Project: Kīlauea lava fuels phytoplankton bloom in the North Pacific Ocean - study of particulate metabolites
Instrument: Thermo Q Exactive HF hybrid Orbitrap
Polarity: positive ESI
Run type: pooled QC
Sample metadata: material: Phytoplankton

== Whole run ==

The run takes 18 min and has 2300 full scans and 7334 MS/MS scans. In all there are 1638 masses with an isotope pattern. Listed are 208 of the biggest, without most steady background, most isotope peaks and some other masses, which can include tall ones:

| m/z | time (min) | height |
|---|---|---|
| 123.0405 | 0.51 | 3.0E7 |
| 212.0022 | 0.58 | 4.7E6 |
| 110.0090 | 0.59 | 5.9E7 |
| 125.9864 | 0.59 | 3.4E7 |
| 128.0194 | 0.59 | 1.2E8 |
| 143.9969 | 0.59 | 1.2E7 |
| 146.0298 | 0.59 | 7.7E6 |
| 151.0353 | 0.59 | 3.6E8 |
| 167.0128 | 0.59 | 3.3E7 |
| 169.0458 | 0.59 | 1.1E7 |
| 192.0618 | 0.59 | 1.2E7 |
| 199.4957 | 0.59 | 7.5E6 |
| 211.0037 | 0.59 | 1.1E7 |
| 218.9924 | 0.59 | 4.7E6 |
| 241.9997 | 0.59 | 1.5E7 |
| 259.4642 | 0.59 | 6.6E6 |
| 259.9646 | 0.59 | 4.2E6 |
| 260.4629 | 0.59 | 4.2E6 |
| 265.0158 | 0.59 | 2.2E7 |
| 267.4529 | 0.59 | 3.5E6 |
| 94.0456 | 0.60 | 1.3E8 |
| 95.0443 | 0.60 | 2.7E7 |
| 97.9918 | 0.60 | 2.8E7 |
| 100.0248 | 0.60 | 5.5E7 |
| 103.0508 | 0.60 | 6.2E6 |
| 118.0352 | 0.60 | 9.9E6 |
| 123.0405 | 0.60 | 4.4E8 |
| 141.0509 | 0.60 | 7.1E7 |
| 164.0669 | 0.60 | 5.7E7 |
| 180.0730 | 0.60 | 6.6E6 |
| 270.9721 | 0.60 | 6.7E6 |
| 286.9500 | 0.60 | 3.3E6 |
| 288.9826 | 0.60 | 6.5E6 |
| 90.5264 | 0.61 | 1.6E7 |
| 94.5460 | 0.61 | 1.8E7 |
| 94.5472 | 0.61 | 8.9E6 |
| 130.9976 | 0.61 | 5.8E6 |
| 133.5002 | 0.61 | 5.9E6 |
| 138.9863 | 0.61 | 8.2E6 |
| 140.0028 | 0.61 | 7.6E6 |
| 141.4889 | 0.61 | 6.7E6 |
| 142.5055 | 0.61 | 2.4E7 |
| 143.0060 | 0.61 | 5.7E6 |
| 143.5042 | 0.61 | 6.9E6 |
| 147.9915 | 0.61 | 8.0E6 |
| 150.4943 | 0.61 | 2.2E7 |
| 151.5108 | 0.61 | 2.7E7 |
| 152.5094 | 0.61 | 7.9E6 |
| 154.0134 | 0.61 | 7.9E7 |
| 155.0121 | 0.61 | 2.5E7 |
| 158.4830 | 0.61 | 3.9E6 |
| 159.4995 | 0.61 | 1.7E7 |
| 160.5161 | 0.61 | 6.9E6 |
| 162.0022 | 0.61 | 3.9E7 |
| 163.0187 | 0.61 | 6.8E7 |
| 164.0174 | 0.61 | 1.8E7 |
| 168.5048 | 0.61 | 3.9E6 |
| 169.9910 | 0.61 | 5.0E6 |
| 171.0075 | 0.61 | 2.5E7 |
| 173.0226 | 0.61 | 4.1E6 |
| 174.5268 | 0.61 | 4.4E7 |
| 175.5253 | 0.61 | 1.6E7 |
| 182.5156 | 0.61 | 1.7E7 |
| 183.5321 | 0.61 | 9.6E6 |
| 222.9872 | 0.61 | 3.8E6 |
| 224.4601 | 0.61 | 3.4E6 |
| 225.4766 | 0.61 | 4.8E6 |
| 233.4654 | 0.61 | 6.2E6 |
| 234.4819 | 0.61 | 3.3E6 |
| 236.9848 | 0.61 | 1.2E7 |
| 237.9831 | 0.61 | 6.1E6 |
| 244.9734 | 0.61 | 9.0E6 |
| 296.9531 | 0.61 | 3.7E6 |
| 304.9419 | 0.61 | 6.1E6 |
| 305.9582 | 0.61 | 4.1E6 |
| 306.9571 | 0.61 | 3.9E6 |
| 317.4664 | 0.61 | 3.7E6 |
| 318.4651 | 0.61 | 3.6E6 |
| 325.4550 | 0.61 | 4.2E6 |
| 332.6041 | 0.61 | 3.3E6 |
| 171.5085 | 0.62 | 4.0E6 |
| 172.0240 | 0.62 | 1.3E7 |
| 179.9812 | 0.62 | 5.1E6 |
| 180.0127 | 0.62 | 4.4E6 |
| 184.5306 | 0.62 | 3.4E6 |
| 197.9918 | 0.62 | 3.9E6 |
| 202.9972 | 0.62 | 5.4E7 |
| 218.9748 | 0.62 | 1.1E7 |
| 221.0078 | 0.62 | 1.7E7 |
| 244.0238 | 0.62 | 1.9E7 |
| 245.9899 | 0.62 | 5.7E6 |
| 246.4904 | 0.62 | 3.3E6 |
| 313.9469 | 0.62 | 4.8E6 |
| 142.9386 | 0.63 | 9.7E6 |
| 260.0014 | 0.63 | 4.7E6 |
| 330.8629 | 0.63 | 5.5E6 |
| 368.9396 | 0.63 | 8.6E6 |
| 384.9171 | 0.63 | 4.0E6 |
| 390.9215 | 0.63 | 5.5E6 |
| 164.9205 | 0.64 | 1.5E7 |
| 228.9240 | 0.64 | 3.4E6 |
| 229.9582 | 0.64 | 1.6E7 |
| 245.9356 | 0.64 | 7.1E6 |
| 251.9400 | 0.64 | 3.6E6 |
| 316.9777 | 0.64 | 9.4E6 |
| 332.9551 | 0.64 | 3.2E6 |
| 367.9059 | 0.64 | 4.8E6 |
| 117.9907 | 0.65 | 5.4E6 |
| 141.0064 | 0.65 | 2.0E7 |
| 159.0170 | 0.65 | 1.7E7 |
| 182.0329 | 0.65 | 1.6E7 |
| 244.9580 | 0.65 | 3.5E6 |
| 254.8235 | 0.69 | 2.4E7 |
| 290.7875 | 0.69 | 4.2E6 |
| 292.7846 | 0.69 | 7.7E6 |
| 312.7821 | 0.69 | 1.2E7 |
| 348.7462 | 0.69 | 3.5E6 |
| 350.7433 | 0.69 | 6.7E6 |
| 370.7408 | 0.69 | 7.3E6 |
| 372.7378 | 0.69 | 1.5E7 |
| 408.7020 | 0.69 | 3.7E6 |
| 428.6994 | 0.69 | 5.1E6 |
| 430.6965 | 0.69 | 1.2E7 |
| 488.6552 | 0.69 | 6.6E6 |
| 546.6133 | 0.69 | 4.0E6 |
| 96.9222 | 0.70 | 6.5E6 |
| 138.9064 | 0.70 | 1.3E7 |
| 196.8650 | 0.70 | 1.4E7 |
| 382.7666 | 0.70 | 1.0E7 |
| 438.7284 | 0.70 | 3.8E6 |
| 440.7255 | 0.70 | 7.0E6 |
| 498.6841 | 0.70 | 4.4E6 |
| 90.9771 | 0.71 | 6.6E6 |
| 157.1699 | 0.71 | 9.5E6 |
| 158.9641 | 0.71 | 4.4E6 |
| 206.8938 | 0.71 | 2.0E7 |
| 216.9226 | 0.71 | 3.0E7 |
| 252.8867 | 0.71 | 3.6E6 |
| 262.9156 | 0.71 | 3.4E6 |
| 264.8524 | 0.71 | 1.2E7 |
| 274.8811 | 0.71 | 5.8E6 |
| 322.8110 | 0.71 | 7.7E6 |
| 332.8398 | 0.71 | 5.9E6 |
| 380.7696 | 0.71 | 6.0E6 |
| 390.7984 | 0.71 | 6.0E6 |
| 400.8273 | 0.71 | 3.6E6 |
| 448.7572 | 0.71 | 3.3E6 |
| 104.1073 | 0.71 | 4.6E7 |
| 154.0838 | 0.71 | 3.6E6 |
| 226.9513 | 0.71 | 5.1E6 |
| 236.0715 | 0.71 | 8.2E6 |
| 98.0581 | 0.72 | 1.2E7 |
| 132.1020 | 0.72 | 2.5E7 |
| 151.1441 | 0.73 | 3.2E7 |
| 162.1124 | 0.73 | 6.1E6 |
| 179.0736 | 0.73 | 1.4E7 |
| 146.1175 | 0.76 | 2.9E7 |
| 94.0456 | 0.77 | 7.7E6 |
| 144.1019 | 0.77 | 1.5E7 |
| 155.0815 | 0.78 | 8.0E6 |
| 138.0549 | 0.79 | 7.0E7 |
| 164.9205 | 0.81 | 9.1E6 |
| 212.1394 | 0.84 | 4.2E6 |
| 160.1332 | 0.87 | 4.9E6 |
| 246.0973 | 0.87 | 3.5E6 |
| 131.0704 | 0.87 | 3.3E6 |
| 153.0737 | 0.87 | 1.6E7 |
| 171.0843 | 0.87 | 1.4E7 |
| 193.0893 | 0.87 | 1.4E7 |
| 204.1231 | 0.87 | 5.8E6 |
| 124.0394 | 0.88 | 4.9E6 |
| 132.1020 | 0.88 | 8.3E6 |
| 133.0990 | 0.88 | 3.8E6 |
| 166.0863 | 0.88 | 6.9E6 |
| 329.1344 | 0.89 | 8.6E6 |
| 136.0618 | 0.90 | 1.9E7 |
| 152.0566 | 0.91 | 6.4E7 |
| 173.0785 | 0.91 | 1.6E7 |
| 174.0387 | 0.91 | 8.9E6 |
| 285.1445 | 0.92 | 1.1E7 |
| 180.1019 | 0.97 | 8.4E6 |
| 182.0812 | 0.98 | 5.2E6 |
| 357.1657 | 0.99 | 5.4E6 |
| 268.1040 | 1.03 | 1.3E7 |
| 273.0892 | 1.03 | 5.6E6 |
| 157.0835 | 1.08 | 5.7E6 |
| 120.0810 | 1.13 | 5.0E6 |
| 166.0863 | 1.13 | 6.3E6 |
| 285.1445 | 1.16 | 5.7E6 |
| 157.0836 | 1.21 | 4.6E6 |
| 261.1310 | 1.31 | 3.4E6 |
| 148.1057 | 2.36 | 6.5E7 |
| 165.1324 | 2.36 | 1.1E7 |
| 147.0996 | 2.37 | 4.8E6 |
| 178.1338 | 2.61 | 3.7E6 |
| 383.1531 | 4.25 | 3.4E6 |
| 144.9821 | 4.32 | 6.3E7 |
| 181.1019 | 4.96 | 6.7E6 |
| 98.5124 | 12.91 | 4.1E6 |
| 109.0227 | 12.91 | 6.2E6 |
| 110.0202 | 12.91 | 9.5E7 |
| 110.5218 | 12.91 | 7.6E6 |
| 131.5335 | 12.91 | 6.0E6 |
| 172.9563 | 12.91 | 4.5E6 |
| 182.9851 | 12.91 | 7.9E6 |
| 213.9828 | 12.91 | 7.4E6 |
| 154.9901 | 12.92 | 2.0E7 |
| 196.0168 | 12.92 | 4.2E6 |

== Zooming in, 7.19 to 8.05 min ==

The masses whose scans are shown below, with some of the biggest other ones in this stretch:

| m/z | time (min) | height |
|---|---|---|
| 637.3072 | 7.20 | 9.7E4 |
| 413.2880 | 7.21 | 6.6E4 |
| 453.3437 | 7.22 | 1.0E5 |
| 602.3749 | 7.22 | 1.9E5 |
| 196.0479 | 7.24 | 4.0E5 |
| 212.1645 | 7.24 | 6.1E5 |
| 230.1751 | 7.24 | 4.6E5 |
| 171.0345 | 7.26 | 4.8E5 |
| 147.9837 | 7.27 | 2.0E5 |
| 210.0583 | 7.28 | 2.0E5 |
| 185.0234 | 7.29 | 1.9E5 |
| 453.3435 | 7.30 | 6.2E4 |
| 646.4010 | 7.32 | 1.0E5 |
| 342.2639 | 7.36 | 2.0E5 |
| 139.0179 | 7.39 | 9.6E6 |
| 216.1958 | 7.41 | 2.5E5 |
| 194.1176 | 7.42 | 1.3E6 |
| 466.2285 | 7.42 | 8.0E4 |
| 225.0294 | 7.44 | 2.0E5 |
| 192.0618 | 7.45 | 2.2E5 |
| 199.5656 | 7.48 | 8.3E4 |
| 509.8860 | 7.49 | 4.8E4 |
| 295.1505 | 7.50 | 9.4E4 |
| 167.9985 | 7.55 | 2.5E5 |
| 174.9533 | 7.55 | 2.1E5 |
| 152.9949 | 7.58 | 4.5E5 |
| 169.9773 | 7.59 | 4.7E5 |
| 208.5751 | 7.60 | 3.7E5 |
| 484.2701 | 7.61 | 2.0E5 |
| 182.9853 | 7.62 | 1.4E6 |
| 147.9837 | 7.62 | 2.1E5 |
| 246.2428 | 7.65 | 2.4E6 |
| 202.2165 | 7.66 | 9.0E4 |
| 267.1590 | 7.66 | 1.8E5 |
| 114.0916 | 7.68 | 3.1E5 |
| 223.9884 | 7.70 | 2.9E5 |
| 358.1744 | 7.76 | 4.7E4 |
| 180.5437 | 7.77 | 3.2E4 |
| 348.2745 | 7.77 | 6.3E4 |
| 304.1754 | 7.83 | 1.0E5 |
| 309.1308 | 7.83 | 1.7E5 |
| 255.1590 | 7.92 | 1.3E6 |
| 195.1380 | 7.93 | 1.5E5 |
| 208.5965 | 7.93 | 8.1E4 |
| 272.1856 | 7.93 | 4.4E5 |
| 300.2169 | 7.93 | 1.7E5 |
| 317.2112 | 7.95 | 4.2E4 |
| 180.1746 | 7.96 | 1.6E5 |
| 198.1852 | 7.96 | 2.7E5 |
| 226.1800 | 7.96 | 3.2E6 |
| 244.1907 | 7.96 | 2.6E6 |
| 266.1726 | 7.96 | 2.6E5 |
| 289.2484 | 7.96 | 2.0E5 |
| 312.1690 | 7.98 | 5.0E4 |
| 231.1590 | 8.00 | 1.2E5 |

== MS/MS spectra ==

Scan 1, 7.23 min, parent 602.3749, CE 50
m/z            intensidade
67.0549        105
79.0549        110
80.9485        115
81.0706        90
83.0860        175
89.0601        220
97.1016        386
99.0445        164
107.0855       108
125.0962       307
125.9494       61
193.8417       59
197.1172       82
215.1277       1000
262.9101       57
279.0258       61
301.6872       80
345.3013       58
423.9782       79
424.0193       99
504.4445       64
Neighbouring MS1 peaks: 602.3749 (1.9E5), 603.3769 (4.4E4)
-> Ion C27H56NO13+, likely [M+NH4]+ of C27H52O13; structure open. A better scan would help confirm this.
Annotated peaks: 67.0549 = C5H7+; 79.0549 = C6H7+; 81.0706 = C6H9+; 83.0860 = C6H11+; 89.0601 = C4H9O2+; 97.1016 = C7H13+; 99.0445 = C5H7O2+; 107.0855 = C8H11+; 125.0962 = C8H13O+; 197.1172 = C11H17O3+; 215.1277 = C11H19O4+; 345.3013 = C20H41O4+
Chance of each structure for C27H52O13 [M+NH4]+: O=C(O)CCCCCCCC(=O)OCCOCCOCCOCCOCCOCCOCCOCCOCCO (in silico) 0.13; O=C(CCCCCCCC(=O)OCCOCCOCCOCCOCCO)OCCOCCOCCOCCO (in silico) 0.06; something else 0.81

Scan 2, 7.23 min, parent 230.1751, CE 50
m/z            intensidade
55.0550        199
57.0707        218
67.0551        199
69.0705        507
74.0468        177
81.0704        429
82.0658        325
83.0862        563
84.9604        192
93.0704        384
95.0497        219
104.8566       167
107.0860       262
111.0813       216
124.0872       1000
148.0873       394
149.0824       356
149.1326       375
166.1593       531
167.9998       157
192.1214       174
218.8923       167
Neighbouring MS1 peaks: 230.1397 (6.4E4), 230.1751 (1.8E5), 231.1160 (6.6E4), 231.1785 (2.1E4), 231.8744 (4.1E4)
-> Composition C12H24NO3+; not identified further.
Annotated peaks: 55.0550 = C4H7+; 57.0707 = C4H9+; 67.0551 = C5H7+; 69.0705 = C5H9+; 81.0704 = C6H9+; 82.0658 = C5H8N+; 83.0862 = C6H11+; 93.0704 = C7H9+; 95.0497 = C6H7O+; 107.0860 = C8H11+; 111.0813 = C7H11O+; 149.1326 = C11H17+; 166.1593 = C11H20N+ loss of CH2O2 + H2O

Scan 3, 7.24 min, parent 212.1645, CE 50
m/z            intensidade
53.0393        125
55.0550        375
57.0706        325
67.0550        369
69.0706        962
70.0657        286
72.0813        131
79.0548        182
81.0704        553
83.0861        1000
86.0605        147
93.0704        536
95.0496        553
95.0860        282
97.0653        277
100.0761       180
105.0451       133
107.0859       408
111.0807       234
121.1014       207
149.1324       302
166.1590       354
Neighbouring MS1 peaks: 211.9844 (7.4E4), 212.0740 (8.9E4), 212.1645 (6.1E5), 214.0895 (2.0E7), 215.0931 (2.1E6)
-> Level 3: related to the [M+H-H2O]+ ion of Dodecanedioic acid, O=C(O)CCCCCCCCCCC(=O)O, with +HN -O (-0.9840 Da). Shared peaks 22, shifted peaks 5. That gives C12H22NO2+. Treat the relationship as a lead only.
Annotated peaks: 55.0550 = C4H7+; 57.0706 = C4H9+; 67.0550 = C5H7+; 69.0706 = C5H9+; 70.0657 = C4H8N+; 79.0548 = C6H7+; 81.0704 = C6H9+; 83.0861 = C6H11+; 93.0704 = C7H9+; 95.0860 = C7H11+; 97.0653 = C6H9O+; 107.0859 = C8H11+; 111.0807 = C7H11O+; 121.1014 = C9H13+ loss of C3H9NO2; 149.1324 = C11H17+ loss of CH5NO2; 166.1590 = C11H20N+ loss of CH2O2

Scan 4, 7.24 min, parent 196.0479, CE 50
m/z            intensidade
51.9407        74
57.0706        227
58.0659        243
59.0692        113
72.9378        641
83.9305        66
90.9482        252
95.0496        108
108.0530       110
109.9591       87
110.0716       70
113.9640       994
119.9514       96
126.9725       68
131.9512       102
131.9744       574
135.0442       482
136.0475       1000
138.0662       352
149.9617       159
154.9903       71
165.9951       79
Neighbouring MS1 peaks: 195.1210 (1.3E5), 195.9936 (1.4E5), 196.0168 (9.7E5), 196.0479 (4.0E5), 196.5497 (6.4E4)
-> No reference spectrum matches. No confident formula. The spectrum may be mixed.

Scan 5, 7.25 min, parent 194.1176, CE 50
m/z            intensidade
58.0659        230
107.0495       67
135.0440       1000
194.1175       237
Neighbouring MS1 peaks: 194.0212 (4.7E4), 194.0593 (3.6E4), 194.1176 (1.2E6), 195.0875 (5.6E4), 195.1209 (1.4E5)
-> Tentatively (4-carboxyphenyl)methyl-trimethylazanium, C[N+](C)(C)Cc1ccc(C(=O)O)cc1 (C11H16NO2, [M]+).
Annotated peaks: 58.0659 = C3H8N+; 107.0495 = C7H7O+ loss of C4H9NO; 135.0440 = C8H7O2+ loss of C3H9N; 194.1175 = precursor
Chance of each structure for C11H16NO2 [M]+: (4-carboxyphenyl)methyl-trimethylazanium, C[N+](C)(C)Cc1ccc(C(=O)O)cc1 0.58; (3-carboxyphenyl)methyl-trimethylazanium, C[N+](C)(C)Cc1cccc(C(=O)O)c1 0.06; something else 0.36

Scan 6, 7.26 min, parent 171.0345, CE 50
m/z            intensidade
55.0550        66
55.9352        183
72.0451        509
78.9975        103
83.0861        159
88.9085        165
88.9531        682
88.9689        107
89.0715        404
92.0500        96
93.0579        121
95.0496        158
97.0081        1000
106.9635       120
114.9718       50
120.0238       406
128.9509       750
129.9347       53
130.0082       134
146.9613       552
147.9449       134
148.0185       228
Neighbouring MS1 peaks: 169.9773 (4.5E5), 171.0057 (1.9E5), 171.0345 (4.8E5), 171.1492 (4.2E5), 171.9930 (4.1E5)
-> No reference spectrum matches. No confident formula. The spectrum may be mixed.

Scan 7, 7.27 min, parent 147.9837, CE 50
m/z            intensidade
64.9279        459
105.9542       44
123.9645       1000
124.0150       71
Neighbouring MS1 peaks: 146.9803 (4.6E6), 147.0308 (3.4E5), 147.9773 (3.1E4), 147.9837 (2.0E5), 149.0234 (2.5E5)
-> Likely inorganic or metal-containing ion. The spectrum may be mixed.

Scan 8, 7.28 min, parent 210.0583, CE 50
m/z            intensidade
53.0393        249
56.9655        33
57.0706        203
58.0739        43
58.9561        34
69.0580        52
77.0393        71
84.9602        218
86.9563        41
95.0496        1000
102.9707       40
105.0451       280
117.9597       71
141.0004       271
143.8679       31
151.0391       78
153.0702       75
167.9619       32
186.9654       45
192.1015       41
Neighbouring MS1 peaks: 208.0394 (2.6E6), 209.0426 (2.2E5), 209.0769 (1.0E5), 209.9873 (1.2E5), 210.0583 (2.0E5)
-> Best ion formula, uncertain: C10H12NO2S+. A better scan would help confirm this.
Annotated peaks: 53.0393 = C4H5+; 57.0706 = C4H9+; 77.0393 = C6H5+; 95.0496 = C6H7O+; 141.0004 = C6H5O2S+ loss of C4H7N

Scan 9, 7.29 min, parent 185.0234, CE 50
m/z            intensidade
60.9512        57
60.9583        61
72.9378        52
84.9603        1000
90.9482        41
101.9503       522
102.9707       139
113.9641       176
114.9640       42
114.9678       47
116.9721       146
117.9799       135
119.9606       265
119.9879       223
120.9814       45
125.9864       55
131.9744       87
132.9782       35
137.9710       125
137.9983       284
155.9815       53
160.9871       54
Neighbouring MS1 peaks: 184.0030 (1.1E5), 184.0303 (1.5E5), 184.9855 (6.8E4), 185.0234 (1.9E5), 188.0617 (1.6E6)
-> Likely inorganic or metal-containing ion.

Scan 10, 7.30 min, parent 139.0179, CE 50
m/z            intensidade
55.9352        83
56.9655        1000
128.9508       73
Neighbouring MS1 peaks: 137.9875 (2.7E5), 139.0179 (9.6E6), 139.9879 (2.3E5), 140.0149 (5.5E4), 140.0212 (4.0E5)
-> Likely inorganic or metal-containing ion.

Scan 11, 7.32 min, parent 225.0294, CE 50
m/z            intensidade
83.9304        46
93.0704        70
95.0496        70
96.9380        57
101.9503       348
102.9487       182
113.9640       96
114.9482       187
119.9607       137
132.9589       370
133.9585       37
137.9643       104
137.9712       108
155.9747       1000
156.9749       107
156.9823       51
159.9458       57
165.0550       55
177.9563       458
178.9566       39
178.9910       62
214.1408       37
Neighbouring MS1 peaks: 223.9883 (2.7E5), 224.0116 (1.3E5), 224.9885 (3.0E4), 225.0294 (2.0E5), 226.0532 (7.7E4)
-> Likely inorganic or metal-containing ion.

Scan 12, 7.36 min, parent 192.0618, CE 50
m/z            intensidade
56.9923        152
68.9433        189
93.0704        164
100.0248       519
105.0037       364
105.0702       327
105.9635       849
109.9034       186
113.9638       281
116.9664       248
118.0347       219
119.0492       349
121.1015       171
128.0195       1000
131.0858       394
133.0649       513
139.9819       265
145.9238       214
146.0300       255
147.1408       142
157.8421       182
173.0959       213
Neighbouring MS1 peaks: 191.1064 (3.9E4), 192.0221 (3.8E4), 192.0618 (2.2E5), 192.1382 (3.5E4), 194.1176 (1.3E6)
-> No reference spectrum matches. No confident formula.

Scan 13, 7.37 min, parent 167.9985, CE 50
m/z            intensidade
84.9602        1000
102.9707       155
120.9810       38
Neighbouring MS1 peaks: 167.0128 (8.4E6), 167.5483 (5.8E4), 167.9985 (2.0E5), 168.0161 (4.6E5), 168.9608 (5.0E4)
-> Likely inorganic or metal-containing ion. The spectrum may be mixed.

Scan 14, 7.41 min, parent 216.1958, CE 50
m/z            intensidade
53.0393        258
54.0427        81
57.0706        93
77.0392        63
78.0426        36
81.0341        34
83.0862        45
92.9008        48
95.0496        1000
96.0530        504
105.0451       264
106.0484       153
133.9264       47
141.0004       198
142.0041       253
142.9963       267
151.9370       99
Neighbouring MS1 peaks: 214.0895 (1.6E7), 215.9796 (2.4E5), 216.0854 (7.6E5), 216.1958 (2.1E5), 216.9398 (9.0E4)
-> Best ion formula, uncertain: C12H26NO2+. A better scan would help confirm this. Much of the strong signal is not assigned to this ion. The spectrum may be mixed.

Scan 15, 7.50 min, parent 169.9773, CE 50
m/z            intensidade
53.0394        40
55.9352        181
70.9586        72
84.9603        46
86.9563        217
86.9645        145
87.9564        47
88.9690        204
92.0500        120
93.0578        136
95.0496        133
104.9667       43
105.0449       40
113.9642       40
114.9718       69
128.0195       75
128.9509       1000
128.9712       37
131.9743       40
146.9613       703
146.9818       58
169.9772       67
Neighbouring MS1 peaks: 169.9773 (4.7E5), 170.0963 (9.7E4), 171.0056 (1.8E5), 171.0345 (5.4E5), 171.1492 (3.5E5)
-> Likely inorganic or metal-containing ion.

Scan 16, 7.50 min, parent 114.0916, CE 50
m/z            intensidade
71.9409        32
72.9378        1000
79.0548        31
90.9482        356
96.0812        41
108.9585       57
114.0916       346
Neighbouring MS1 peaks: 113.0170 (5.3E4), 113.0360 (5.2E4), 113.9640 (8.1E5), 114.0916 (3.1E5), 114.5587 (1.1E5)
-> Best ion formula, uncertain: C6H12NO+. Much of the strong signal is not assigned to this ion. The spectrum may be mixed.

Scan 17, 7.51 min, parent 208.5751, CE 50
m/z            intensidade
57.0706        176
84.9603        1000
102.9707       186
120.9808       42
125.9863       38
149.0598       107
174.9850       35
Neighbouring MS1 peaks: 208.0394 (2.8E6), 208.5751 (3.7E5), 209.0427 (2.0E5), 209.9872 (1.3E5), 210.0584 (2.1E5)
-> Likely inorganic or metal-containing ion. The spectrum may be mixed.

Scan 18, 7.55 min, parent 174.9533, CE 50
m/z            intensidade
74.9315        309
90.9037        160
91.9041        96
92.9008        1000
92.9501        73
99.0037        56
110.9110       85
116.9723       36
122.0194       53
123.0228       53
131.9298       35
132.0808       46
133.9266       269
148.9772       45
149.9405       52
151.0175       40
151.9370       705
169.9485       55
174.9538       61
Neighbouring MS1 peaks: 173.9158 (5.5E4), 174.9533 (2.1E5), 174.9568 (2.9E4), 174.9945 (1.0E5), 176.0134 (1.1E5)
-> Likely inorganic or metal-containing ion.

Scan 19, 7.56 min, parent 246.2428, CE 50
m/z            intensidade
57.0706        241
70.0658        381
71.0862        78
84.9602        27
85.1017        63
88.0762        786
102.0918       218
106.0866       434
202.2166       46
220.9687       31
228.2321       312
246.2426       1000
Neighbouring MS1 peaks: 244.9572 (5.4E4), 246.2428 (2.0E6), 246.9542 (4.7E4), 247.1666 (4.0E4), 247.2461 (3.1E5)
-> Composition C14H32NO2+; not identified further.
Annotated peaks: 57.0706 = C4H9+; 71.0862 = C5H11+; 85.1017 = C6H13+; 202.2166 = C12H28NO+ loss of C2H4O; 228.2321 = C14H30NO+ loss of H2O; 246.2426 = precursor

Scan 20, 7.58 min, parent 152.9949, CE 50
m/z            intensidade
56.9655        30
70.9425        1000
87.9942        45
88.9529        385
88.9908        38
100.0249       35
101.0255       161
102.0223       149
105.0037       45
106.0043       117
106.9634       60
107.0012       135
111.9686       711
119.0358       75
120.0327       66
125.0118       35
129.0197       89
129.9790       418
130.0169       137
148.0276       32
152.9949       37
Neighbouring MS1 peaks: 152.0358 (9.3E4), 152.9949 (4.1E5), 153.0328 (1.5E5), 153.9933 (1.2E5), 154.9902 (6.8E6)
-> Likely inorganic or metal-containing ion.

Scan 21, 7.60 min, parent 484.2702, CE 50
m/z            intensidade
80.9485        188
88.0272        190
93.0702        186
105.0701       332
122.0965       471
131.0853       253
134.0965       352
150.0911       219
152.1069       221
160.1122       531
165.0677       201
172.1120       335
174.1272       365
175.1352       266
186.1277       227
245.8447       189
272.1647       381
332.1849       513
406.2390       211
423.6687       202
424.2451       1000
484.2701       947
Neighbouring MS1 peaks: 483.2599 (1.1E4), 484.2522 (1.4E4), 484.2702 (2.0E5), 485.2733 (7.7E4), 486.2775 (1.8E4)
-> Best ion formula, uncertain: C28H38NO6+. A better scan would help confirm this.
Annotated peaks: 93.0702 = C7H9+; 105.0701 = C8H9+; 122.0965 = C8H12N+; 131.0853 = C10H11+; 134.0965 = C9H12N+; 150.0911 = C9H12NO+; 152.1069 = C9H14NO+; 160.1122 = C11H14N+; 172.1120 = C12H14N+; 175.1352 = C12H17N+•; 186.1277 = C13H16N+; 272.1647 = C17H22NO2+; 406.2390 = C26H32NO3+ loss of C2H6O3; 484.2701 = precursor

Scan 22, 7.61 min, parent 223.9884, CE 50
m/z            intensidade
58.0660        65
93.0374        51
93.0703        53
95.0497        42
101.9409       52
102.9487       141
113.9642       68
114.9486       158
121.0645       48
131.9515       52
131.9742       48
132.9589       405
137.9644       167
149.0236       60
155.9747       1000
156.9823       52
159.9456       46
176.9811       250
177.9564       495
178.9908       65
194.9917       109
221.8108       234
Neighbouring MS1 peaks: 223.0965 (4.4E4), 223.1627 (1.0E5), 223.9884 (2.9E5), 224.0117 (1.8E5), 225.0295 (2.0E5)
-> Likely inorganic or metal-containing ion.

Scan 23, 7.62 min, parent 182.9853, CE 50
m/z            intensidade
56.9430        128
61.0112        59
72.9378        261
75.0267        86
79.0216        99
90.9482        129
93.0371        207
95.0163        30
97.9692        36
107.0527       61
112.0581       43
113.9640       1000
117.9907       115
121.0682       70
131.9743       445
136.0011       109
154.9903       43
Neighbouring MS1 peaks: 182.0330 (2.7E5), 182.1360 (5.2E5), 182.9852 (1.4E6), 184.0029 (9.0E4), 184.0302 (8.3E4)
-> Likely inorganic or metal-containing ion. A better scan would help confirm this.

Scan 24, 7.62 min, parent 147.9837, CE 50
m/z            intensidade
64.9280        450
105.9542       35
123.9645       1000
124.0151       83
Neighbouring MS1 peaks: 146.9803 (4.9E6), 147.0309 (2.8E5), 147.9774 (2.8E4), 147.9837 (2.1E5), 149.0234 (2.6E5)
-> Likely inorganic or metal-containing ion. The spectrum may be mixed.

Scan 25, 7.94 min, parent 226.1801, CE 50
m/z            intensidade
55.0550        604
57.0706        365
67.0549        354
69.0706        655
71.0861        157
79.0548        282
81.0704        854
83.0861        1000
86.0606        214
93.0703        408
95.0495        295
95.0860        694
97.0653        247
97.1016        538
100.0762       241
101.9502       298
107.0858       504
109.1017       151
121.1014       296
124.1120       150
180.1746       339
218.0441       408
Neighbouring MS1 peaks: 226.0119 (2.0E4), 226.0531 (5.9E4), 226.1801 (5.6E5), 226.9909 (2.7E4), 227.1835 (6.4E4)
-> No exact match. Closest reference: FA 13:1;O2 ([M+H-H2O]+ 227.1642), shifted by -0.9840 (+HN -O). (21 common, 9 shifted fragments) Ion formula C13H24NO2+. Likely change: O replaced by NH (such as acid to amide). The scaffold is a hypothesis.
Annotated peaks: 55.0550 = C4H7+; 57.0706 = C4H9+; 67.0549 = C5H7+; 69.0706 = C5H9+; 71.0861 = C5H11+; 79.0548 = C6H7+; 81.0704 = C6H9+; 83.0861 = C6H11+; 93.0703 = C7H9+; 95.0860 = C7H11+; 97.0653 = C6H9O+; 97.1016 = C7H13+; 100.0762 = C5H10NO+; 107.0858 = C8H11+; 109.1017 = C8H13+; 121.1014 = C9H13+; 124.1120 = C8H14N+; 180.1746 = C12H22N+ loss of CH2O2

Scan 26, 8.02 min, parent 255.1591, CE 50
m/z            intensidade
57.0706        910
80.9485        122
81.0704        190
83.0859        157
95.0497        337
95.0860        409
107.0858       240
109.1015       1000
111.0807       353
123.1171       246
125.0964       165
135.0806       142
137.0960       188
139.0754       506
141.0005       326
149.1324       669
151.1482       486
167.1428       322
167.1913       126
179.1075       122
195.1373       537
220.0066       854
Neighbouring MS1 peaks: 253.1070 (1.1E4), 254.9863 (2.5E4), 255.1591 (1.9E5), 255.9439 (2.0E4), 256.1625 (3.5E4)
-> Composition C14H23O4+; not identified further.
Annotated peaks: 57.0706 = C4H9+; 81.0704 = C6H9+; 83.0859 = C6H11+; 95.0497 = C6H7O+; 95.0860 = C7H11+; 107.0858 = C8H11+; 109.1015 = C8H13+; 111.0807 = C7H11O+; 123.1171 = C9H15+; 125.0964 = C8H13O+; 135.0806 = C9H11O+; 137.0960 = C9H13O+; 139.0754 = C8H11O2+; 149.1324 = C11H17+; 151.1482 = C11H19+; 167.1428 = C11H19O+ loss of C3H4O3; 179.1075 = C11H15O2+ loss of C3H8O2

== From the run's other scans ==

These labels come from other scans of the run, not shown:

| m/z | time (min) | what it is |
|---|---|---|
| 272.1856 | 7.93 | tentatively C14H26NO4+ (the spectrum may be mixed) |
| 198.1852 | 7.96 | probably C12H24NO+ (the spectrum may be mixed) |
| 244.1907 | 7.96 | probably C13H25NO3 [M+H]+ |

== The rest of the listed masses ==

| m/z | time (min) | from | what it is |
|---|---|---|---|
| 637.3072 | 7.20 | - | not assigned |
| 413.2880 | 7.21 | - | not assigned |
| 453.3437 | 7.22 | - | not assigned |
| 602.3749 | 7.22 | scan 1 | probably C27H52O13 [M+NH4]+ |
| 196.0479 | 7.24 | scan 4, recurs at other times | not assigned (perhaps background, or a peak's tail) |
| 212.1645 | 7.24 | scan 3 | C12H22NO2+ |
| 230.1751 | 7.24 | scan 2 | C12H24NO3+ |
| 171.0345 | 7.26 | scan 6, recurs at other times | not assigned (perhaps background, or a peak's tail) |
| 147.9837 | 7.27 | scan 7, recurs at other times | probably an inorganic or metal-containing ion (perhaps background, or a peak's tail) |
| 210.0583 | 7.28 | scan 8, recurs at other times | tentatively C10H12NO2S+ (perhaps background, or a peak's tail) |
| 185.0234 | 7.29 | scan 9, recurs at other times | probably an inorganic or metal-containing ion (perhaps background, or a peak's tail) |
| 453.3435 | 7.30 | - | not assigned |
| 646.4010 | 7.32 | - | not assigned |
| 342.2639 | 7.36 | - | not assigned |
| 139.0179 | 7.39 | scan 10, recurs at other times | probably an inorganic or metal-containing ion (perhaps background, or a peak's tail) |
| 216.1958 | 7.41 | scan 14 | tentatively C12H26NO2+ (the spectrum may be mixed) |
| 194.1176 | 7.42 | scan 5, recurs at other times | tentatively (4-carboxyphenyl)methyl-trimethylazanium, C11H16NO2 [M]+, usually a lab contaminant (perhaps background, or a peak's tail) |
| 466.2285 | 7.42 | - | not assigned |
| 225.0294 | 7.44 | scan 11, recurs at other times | probably an inorganic or metal-containing ion (perhaps background, or a peak's tail) |
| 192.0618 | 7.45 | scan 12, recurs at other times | not assigned (perhaps background, or a peak's tail) |
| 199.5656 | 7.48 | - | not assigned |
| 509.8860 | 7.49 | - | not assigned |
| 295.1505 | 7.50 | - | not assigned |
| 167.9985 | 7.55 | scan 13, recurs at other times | probably an inorganic or metal-containing ion (perhaps background, or a peak's tail) |
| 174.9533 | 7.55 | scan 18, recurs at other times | probably an inorganic or metal-containing ion (perhaps background, or a peak's tail) |
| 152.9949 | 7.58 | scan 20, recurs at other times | probably an inorganic or metal-containing ion (perhaps background, or a peak's tail) |
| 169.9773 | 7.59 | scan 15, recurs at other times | probably an inorganic or metal-containing ion (perhaps background, or a peak's tail) |
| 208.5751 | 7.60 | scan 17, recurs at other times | probably an inorganic or metal-containing ion (perhaps background, or a peak's tail) |
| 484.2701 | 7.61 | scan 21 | tentatively C28H38NO6+ |
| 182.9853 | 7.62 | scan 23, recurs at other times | probably an inorganic or metal-containing ion (perhaps background, or a peak's tail) |
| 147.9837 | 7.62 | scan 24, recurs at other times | probably an inorganic or metal-containing ion (perhaps background, or a peak's tail) |
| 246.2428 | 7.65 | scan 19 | C14H32NO2+ |
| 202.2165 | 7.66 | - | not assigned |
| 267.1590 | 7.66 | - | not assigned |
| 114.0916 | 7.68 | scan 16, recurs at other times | tentatively C6H12NO+ (the spectrum may be mixed) (perhaps background, or a peak's tail) |
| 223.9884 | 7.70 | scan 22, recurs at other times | probably an inorganic or metal-containing ion (perhaps background, or a peak's tail) |
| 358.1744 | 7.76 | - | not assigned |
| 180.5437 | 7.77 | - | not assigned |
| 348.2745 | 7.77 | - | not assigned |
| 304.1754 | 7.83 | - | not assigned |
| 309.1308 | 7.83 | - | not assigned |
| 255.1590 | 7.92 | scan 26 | C14H23O4+ |
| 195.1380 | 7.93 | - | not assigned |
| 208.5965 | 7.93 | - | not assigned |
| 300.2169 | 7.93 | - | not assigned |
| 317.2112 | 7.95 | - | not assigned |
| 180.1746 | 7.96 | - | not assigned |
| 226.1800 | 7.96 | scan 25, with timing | probably [M+H-H2O]+ of the molecule that gives 244.1907 (C13H25NO3) |
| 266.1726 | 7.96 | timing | probably [M+Na]+ of the molecule that gives 244.1907 (C13H25NO3) |
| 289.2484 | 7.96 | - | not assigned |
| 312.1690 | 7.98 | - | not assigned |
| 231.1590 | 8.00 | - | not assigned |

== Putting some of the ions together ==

- At 7.96 min, 3 masses probably come from one molecule, C13H25NO3: 244.1907 [M+H]+, 266.1726 [M+Na]+ and 226.1800 [M+H-H2O]+.